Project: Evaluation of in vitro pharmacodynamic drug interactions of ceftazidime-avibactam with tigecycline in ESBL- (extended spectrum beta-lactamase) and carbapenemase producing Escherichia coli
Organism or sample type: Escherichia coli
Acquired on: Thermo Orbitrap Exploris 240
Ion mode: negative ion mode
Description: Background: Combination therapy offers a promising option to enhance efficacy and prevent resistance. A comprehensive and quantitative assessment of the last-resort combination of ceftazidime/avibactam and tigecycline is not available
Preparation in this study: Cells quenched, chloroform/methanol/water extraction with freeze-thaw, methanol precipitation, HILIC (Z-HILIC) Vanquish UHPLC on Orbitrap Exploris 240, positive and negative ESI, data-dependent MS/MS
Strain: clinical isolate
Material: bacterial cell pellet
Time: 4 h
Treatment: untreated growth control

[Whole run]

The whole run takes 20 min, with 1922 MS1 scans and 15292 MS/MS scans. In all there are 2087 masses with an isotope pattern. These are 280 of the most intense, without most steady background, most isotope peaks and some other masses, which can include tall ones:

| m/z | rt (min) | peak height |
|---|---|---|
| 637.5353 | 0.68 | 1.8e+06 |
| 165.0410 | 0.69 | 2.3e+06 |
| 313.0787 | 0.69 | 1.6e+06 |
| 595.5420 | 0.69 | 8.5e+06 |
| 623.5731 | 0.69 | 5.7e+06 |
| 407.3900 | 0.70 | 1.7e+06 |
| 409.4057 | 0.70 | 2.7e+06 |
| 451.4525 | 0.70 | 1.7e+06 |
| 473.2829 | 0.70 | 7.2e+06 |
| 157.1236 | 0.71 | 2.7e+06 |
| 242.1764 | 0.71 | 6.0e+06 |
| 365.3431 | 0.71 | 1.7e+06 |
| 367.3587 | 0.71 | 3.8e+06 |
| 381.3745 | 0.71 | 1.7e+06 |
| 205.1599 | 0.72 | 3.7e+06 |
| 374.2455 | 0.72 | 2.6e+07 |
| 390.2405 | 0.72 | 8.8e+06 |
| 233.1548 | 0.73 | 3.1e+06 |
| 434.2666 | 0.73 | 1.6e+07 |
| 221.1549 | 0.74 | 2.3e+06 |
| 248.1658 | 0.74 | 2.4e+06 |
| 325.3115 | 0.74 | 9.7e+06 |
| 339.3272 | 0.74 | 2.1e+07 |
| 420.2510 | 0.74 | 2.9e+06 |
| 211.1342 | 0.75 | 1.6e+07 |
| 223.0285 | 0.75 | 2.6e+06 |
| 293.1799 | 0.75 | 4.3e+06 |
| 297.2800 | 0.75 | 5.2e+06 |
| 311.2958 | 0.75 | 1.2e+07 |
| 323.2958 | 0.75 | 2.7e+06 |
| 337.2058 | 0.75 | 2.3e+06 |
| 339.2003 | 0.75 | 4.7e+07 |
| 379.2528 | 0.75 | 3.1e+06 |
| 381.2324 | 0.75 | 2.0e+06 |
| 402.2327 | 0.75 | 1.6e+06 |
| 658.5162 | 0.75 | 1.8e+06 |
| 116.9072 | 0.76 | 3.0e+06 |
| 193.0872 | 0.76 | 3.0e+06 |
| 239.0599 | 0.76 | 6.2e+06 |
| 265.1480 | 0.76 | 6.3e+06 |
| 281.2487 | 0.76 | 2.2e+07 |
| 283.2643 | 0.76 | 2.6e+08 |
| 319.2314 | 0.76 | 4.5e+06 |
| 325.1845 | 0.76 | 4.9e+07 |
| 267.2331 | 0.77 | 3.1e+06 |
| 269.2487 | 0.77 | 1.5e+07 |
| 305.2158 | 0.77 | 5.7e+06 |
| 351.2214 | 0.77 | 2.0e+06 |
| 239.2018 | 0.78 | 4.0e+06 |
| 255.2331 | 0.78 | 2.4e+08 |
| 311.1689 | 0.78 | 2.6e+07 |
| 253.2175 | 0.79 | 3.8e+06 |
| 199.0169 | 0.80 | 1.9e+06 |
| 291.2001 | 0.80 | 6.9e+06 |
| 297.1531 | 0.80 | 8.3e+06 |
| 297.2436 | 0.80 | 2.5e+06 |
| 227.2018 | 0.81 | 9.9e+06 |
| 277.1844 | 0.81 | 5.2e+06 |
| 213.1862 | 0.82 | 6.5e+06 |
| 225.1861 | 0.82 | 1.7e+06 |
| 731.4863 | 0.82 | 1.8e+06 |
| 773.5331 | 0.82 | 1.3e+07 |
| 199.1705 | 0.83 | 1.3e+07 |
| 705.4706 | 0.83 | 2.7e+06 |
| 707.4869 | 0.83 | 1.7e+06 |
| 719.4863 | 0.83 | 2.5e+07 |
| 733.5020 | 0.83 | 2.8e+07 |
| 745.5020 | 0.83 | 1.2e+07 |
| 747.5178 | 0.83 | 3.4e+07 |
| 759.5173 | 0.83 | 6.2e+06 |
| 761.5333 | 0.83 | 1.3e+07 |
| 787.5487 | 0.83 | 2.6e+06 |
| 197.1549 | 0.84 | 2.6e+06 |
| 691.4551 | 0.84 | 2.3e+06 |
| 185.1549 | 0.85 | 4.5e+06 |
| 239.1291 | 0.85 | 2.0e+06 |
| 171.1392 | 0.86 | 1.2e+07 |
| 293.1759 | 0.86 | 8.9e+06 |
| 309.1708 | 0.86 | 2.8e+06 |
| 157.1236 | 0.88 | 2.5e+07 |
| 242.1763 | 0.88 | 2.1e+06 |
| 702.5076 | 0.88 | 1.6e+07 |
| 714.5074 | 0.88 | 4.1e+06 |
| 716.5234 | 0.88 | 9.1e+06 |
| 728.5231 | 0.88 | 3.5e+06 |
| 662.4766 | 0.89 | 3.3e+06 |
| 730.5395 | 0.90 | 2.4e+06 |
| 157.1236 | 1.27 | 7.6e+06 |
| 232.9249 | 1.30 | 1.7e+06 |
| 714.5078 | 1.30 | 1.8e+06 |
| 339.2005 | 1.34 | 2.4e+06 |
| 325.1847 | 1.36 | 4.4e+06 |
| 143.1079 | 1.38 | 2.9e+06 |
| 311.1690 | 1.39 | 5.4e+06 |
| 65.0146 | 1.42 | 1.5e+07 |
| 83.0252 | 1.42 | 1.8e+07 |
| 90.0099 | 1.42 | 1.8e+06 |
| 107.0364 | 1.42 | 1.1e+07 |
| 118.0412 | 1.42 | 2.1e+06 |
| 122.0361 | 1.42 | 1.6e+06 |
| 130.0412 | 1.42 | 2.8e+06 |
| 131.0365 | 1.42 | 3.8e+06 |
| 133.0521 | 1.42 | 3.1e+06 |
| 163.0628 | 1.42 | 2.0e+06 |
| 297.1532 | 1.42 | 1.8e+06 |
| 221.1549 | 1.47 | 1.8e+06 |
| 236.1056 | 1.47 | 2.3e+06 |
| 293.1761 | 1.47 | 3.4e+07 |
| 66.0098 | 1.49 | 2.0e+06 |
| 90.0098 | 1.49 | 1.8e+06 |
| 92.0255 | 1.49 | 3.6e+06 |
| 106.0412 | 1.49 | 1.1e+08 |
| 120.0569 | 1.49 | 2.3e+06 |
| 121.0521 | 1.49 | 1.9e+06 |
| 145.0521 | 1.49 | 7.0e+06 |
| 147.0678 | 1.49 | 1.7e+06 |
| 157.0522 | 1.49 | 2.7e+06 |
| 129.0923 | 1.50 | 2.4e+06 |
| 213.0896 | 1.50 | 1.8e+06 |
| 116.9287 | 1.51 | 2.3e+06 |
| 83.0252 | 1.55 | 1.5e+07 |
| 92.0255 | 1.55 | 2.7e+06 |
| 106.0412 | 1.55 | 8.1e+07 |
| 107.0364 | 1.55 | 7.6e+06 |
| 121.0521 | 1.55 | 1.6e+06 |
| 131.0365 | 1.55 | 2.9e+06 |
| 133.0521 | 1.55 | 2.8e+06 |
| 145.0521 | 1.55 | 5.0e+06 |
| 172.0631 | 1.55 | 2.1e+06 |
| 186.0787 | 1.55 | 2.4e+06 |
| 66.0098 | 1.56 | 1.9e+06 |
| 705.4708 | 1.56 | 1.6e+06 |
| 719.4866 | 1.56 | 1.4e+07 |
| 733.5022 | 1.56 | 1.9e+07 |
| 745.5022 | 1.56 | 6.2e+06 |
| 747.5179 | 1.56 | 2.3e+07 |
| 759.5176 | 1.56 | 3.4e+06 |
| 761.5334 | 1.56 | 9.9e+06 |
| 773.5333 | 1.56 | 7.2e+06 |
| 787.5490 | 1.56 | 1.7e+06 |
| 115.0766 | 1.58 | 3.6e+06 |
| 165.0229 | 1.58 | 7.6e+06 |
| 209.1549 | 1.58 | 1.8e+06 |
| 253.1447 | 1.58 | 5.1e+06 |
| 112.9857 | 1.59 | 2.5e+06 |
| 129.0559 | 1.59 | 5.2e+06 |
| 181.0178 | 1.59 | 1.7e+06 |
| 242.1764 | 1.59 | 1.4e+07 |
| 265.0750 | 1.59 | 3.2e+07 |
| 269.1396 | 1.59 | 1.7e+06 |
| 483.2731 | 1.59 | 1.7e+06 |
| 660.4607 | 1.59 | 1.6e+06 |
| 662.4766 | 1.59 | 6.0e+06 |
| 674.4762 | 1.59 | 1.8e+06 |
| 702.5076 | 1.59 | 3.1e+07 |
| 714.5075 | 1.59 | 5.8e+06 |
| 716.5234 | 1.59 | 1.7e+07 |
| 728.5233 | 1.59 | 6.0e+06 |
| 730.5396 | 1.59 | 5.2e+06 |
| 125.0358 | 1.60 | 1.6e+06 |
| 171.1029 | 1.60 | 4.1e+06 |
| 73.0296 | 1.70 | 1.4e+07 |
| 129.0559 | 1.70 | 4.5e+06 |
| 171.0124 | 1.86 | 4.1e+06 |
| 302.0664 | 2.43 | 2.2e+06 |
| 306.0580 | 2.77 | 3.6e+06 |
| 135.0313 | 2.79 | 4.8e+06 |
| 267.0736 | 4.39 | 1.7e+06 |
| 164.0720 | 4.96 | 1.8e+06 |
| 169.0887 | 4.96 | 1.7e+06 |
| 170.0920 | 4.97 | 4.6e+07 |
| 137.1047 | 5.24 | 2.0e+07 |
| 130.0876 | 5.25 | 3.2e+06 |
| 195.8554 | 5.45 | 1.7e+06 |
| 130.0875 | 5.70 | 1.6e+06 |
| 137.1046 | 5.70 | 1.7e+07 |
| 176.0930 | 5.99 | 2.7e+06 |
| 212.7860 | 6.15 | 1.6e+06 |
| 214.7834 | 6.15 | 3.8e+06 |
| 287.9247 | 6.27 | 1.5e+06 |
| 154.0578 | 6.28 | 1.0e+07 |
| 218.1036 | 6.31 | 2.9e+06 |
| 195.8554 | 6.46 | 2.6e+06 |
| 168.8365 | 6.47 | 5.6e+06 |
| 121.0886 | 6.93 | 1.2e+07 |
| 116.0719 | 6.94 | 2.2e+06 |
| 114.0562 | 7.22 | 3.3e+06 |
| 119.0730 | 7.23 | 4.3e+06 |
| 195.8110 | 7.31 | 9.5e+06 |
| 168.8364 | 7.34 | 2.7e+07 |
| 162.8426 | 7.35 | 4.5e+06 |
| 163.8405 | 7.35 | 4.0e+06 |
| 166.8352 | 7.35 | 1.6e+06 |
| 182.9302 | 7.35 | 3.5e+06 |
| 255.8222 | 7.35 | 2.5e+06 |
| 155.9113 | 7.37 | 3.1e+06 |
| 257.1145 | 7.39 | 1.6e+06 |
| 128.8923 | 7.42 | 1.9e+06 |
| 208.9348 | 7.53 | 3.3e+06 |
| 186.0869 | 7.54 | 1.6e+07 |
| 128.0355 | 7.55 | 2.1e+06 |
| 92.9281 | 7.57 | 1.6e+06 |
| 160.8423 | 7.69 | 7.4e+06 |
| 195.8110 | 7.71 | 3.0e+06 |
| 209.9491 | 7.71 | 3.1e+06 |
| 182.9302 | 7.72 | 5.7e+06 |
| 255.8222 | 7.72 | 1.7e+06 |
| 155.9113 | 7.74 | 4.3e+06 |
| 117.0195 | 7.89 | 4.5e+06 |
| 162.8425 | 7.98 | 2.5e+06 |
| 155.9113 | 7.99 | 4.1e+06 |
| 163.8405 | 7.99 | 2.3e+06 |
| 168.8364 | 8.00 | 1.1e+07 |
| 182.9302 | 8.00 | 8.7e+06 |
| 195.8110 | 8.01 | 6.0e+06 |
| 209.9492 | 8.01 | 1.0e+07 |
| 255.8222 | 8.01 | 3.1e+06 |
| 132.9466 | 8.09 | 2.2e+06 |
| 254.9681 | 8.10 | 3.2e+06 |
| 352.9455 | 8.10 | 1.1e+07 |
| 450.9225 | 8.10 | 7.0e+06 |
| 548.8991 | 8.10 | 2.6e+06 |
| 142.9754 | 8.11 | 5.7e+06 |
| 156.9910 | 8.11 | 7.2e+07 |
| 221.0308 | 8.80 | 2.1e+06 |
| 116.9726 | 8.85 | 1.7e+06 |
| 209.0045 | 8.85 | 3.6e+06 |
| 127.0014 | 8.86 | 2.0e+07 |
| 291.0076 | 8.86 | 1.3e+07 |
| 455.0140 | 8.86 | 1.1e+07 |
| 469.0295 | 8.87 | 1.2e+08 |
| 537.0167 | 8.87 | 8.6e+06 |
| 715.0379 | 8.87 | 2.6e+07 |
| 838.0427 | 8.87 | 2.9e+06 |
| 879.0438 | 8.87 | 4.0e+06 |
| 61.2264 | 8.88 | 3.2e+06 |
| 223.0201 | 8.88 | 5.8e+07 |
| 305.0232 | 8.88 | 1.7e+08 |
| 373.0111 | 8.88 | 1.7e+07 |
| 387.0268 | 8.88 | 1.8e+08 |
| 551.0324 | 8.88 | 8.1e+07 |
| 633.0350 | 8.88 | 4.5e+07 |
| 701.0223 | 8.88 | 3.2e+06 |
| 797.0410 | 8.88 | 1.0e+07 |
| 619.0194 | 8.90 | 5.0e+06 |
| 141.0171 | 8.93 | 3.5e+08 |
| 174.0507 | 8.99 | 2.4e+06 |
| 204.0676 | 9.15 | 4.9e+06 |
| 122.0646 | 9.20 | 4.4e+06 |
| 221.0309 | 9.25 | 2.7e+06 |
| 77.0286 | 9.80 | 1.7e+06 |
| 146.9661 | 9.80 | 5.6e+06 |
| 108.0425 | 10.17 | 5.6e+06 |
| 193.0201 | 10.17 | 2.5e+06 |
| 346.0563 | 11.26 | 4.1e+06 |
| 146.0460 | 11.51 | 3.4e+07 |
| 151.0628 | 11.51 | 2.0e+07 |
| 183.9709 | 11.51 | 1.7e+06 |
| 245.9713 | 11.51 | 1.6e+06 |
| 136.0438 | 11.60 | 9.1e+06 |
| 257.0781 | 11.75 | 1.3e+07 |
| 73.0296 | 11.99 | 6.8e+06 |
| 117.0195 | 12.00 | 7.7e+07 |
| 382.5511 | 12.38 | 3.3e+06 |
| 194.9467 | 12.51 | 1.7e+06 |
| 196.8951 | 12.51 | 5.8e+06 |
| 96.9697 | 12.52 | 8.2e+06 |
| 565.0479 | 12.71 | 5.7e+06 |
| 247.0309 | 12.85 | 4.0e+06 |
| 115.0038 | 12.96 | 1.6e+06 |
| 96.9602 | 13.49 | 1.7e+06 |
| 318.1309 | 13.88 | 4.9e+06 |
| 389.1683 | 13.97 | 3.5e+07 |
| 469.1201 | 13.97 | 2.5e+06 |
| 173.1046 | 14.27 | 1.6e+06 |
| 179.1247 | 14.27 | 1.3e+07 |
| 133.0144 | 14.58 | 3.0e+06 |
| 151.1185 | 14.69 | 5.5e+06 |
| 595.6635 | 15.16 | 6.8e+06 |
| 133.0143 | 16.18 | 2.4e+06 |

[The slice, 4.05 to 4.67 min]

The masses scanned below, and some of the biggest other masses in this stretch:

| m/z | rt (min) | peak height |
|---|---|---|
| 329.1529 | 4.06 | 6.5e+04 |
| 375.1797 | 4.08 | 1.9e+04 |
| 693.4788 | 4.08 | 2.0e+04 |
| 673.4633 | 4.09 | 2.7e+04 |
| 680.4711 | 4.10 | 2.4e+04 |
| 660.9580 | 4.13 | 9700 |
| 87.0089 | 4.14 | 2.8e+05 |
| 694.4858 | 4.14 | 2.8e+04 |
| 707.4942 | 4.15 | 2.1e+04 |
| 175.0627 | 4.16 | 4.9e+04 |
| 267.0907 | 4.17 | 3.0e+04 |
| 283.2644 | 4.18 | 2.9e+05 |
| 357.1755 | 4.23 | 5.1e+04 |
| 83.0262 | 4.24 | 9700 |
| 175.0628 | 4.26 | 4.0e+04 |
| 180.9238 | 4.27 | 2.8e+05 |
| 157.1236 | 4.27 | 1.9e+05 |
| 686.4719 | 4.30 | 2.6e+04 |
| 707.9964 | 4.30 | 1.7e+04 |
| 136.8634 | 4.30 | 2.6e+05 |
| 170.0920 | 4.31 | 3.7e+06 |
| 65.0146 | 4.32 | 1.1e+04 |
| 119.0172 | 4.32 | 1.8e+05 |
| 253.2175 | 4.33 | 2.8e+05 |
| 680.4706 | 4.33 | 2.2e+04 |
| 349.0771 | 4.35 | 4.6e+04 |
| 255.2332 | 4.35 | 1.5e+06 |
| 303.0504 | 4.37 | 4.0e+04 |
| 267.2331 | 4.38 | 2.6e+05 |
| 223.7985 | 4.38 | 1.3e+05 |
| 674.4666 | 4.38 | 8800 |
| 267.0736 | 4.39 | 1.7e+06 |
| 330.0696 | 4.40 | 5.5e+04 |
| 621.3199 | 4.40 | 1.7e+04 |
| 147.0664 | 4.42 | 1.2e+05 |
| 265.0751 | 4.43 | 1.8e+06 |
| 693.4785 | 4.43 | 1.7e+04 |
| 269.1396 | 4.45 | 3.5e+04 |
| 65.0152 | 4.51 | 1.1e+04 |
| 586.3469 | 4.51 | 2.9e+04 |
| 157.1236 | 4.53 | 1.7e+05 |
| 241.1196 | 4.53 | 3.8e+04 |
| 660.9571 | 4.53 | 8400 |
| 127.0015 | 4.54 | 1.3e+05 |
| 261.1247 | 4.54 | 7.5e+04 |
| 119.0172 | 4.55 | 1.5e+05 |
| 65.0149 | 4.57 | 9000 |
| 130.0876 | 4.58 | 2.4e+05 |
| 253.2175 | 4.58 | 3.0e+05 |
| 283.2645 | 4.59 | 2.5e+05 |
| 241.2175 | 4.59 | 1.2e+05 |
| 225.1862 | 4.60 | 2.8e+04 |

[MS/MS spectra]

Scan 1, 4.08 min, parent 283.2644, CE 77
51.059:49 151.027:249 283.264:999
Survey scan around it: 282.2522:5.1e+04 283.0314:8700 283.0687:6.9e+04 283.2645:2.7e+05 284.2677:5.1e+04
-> Composition C18H35O2-; not identified further. This scan alone may not settle the call.

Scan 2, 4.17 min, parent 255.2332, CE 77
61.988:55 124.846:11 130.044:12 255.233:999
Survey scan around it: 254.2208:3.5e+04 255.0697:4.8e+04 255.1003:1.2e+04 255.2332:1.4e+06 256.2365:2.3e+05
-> Composition C16H31O2-; not identified further. May be an in-source fragment.

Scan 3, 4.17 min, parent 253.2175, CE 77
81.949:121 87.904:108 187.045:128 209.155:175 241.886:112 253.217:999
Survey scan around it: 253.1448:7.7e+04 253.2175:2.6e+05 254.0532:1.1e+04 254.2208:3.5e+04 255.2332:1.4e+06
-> Composition C16H29O2-; not identified further. May be an in-source fragment.

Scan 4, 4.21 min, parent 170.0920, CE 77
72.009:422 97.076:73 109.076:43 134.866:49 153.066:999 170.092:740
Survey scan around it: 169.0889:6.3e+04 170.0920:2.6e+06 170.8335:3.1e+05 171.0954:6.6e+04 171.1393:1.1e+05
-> Mass differences fit NH3 to 153.066. Formula: undetermined. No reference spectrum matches.

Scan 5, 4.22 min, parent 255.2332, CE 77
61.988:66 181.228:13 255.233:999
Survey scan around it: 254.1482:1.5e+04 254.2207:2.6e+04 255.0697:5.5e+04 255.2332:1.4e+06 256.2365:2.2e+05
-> Composition C16H31O2-; not identified further. This scan alone may not settle the call.

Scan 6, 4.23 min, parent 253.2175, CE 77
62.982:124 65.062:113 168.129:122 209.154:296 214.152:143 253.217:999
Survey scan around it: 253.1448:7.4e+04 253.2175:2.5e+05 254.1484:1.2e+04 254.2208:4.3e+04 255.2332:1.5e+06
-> Composition C16H29O2-; not identified further. May be an in-source fragment.

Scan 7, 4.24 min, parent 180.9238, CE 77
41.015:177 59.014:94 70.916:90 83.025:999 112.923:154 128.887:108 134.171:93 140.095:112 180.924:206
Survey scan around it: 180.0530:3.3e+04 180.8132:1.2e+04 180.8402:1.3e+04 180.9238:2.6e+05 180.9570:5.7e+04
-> Formula: undetermined. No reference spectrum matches.

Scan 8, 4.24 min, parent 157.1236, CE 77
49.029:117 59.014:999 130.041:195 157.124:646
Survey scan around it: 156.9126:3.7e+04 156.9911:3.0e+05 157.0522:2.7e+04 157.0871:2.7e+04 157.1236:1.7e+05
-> Ion C9H17O2-, likely [M-H]- of C9H18O2; structure open. Estimated probability 0.89. The spectrum may be mixed.
Structure candidates for C9H18O2 [M-H]-, most likely first: 31% Heptyl acetate, CCCCCCCOC(C)=O; 69% none of these

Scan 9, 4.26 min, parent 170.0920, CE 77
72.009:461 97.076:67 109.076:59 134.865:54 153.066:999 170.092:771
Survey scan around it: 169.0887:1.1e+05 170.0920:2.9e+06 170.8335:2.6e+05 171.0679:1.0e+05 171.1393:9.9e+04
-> Mass differences fit NH3 to 153.066. Formula: undetermined. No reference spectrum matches.

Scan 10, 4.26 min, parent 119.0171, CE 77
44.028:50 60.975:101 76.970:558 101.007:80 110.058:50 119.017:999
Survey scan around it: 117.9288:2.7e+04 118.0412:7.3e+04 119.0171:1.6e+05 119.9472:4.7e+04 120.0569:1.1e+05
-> Mass differences fit H2O to 101.007, C3H6 to 76.970. Ion formula probably C4H7O2S-. Estimated probability 0.51. Likely class: Sulfonyls.

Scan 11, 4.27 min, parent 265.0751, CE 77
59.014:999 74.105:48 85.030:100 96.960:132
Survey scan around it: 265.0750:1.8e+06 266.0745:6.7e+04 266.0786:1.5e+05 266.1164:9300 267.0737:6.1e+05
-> Ion C10H17O6S-, likely [M-H]- of C10H18O6S; structure open. This scan alone may not settle the call. Estimated probability 0.74.

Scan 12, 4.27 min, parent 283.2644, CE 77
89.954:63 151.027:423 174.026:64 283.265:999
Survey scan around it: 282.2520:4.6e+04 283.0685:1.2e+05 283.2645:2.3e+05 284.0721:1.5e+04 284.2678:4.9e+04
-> Ion formula probably C18H35O2-.

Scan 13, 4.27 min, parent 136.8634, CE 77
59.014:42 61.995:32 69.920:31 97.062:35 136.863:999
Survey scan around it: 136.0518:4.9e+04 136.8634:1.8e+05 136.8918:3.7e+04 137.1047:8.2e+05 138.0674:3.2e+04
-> Likely inorganic or metal-containing ion. This scan alone may not settle the call. Estimated probability 0.78. The spectrum may be mixed.

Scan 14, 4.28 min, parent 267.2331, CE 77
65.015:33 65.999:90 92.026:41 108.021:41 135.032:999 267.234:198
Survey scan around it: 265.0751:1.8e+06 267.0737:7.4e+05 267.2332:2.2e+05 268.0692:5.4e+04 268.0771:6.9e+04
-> Ion formula probably C17H31O2-. Much of the strong signal is not assigned to this ion. The spectrum may be mixed.

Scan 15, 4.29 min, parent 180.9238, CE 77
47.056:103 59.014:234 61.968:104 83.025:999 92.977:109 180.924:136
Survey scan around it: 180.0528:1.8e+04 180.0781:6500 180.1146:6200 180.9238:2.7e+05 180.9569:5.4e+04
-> Formula: undetermined. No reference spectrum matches.

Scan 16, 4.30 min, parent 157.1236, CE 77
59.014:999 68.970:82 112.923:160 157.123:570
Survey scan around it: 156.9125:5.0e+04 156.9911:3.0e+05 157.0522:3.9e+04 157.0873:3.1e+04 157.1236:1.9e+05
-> Ion C9H17O2-, likely [M-H]- of C9H18O2; structure open. Estimated probability 0.83. The spectrum may be mixed.
Structure candidates for C9H18O2 [M-H]-, most likely first: 31% Heptyl acetate, CCCCCCCOC(C)=O; 69% none of these

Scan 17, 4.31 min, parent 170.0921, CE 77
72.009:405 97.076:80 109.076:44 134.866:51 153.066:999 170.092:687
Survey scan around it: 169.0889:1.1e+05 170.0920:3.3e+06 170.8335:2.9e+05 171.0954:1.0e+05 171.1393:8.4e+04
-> Mass differences fit NH3 to 153.066. Formula: undetermined. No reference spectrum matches.

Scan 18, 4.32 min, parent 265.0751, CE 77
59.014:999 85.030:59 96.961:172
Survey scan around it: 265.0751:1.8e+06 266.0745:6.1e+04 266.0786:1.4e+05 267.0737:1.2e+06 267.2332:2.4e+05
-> Ion C10H17O6S-, likely [M-H]- of C10H18O6S; structure open. This scan alone may not settle the call. Estimated probability 0.74.

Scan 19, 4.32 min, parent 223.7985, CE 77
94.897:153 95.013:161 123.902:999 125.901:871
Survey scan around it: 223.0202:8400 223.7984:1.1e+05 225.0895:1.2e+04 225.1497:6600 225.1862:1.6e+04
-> Likely inorganic or metal-containing ion. This scan alone may not settle the call. Estimated probability 0.78.

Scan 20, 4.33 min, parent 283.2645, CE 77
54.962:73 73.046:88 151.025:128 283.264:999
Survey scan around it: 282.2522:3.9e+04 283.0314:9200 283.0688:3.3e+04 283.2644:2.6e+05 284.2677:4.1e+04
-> Composition C18H35O2-; not identified further.

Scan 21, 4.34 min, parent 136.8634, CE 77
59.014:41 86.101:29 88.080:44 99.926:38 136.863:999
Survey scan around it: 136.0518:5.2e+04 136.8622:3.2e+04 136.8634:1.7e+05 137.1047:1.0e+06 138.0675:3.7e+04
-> Likely inorganic or metal-containing ion. This scan alone may not settle the call. Estimated probability 0.78. The spectrum may be mixed.

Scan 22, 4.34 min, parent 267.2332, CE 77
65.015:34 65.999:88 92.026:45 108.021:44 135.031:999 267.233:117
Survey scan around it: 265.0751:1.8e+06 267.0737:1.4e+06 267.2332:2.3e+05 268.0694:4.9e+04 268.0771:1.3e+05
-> Ion formula probably C17H31O2-. Much of the strong signal is not assigned to this ion. The spectrum may be mixed.

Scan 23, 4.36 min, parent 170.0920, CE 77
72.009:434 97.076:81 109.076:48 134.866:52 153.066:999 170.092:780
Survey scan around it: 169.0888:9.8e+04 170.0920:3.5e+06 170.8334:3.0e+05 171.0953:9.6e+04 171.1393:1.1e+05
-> Mass differences fit NH3 to 153.066. Formula: undetermined. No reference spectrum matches.

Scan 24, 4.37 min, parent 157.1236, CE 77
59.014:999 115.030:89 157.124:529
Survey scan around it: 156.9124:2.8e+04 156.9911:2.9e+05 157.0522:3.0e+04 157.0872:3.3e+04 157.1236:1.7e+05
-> Ion C9H17O2-, likely [M-H]- of C9H18O2; structure open. This scan alone may not settle the call. Estimated probability 0.78. The spectrum may be mixed.
Structure candidates for C9H18O2 [M-H]-, most likely first: 26% Heptyl acetate, CCCCCCCOC(C)=O; 74% none of these

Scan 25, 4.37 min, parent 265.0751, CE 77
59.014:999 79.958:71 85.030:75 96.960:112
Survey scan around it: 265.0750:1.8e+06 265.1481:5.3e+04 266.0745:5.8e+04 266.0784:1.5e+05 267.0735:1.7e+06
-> Ion C10H17O6S-, likely [M-H]- of C10H18O6S; structure open. This scan alone may not settle the call. Estimated probability 0.79.

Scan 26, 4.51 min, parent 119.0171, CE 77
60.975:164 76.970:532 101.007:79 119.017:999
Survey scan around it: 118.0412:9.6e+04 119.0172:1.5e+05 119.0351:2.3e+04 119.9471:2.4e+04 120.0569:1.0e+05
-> Mass differences fit H2O to 101.007, C3H6 to 76.970. Ion formula probably C4H7O2S-. Estimated probability 0.51. Likely class: Sulfonyls.

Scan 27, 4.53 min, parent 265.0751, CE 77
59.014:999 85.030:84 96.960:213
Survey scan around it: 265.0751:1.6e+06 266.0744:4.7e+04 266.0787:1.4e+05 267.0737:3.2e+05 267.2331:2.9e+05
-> Ion formula probably C10H17O6S-. This scan alone may not settle the call. Estimated probability 0.89.

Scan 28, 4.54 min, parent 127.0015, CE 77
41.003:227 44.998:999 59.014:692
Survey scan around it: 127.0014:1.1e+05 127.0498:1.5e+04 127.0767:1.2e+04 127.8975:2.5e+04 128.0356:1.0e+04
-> Probably not a sample metabolite as such: salt cluster ion, C3H4O4Na-. This scan alone may not settle the call. Estimated probability 0.95.

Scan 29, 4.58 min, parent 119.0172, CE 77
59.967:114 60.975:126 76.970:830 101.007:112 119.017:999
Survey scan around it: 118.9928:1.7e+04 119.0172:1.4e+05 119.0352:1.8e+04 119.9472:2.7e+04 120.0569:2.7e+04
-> Mass differences fit H2O to 101.007, C3H6 to 76.970. Ion formula probably C4H7O2S-. Estimated probability 0.51. Likely class: Sulfonyls.

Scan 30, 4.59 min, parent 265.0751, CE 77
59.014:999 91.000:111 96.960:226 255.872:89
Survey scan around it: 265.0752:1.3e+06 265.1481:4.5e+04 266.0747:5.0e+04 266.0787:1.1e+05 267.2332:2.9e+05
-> Ion formula probably C10H17O6S-. Estimated probability 0.83.

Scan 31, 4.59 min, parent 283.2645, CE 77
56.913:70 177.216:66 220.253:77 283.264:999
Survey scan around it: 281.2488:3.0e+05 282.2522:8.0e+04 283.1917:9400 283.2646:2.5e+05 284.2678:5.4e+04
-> Composition C18H35O2-; not identified further.

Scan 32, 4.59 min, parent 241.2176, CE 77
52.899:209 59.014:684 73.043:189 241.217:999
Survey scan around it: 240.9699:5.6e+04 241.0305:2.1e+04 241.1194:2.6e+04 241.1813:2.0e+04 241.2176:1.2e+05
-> Ion C15H29O2-, likely [M-H]- of C15H30O2; structure open. Estimated probability 0.73. The spectrum may be mixed.
Structure candidates for C15H30O2 [M-H]-, most likely first: 10% Tridecyl acetate, CCCCCCCCCCCCCOC(C)=O; 4% 11-methyldodecyl acetate, CC(=O)OCCCCCCCCCCC(C)C; 86% none of these

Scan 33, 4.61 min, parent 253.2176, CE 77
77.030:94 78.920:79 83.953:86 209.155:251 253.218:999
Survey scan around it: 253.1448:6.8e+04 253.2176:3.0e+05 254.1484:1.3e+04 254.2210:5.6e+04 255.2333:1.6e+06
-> Ion C16H29O2-, likely [M-H]- of C16H30O2; structure open.

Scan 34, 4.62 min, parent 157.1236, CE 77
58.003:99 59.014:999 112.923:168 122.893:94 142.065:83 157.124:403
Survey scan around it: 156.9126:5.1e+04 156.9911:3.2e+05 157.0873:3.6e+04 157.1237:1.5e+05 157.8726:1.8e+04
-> Ion C9H17O2-, likely [M-H]- of C9H18O2; structure open. Estimated probability 0.80. The spectrum may be mixed.
Structure candidates for C9H18O2 [M-H]-, most likely first: 28% Heptyl acetate, CCCCCCCOC(C)=O; 72% none of these

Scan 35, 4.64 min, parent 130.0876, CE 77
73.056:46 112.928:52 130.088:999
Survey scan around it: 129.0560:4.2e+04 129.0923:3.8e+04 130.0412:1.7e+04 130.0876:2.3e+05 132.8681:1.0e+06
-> Composition C6H12NO2-; not identified further. This scan alone may not settle the call.

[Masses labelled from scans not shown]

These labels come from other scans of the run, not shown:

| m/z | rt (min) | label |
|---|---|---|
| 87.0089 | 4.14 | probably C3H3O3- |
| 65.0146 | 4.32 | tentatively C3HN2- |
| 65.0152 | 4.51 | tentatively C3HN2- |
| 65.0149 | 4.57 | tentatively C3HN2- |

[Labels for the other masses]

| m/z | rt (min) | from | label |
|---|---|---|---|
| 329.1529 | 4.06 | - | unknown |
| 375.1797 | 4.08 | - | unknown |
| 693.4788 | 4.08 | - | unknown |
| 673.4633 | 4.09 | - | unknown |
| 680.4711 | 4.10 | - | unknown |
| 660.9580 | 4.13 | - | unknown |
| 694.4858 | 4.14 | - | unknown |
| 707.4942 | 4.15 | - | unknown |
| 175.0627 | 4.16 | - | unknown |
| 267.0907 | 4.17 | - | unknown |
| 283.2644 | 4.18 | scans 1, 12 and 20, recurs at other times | probably C18H35O2- (perhaps background, or a peak's tail) |
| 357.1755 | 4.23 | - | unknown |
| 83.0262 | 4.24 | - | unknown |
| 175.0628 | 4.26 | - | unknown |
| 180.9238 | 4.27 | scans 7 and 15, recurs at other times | unknown (perhaps background, or a peak's tail) |
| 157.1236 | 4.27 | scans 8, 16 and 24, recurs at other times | probably C9H18O2 [M-H]- (the spectrum may be mixed) (perhaps background, or a peak's tail) |
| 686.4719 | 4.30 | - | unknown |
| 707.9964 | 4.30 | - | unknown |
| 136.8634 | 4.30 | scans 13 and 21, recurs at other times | probably an inorganic or metal-containing ion (perhaps background, or a peak's tail) |
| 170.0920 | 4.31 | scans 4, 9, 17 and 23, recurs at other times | unknown (perhaps background, or a peak's tail) |
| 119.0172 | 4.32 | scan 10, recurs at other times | tentatively C4H7O2S- (perhaps background, or a peak's tail) |
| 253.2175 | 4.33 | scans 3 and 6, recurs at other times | probably C16H29O2- (perhaps background, or a peak's tail) |
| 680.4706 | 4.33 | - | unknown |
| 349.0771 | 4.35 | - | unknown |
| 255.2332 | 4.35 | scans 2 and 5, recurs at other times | probably C16H31O2- (perhaps background, or a peak's tail) |
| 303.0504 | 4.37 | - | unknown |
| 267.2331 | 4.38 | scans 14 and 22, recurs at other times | tentatively C17H31O2- (the spectrum may be mixed) (perhaps background, or a peak's tail) |
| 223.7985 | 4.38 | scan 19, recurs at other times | probably an inorganic or metal-containing ion (perhaps background, or a peak's tail) |
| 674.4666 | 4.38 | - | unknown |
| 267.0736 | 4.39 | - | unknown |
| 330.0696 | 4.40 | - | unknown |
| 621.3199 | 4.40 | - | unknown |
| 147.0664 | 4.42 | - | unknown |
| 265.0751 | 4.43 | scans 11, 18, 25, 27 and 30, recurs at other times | probably C10H18O6S [M-H]- (perhaps background, or a peak's tail) |
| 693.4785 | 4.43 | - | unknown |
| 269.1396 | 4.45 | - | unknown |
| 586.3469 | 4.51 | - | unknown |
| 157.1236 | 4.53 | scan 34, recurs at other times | probably C9H18O2 [M-H]- (the spectrum may be mixed) (perhaps background, or a peak's tail) |
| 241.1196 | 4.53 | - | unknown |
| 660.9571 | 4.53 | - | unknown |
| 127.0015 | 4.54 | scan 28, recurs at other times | probably a salt cluster ion (perhaps background, or a peak's tail) |
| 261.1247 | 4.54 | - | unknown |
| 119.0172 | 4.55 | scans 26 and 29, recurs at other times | tentatively C4H7O2S- (perhaps background, or a peak's tail) |
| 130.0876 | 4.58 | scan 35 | probably C6H12NO2- |
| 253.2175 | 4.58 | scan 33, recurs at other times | probably C16H30O2 [M-H]- (perhaps background, or a peak's tail) |
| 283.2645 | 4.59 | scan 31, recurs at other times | probably C18H35O2- (perhaps background, or a peak's tail) |
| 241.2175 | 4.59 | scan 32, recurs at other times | probably C15H30O2 [M-H]- (the spectrum may be mixed) (perhaps background, or a peak's tail) |
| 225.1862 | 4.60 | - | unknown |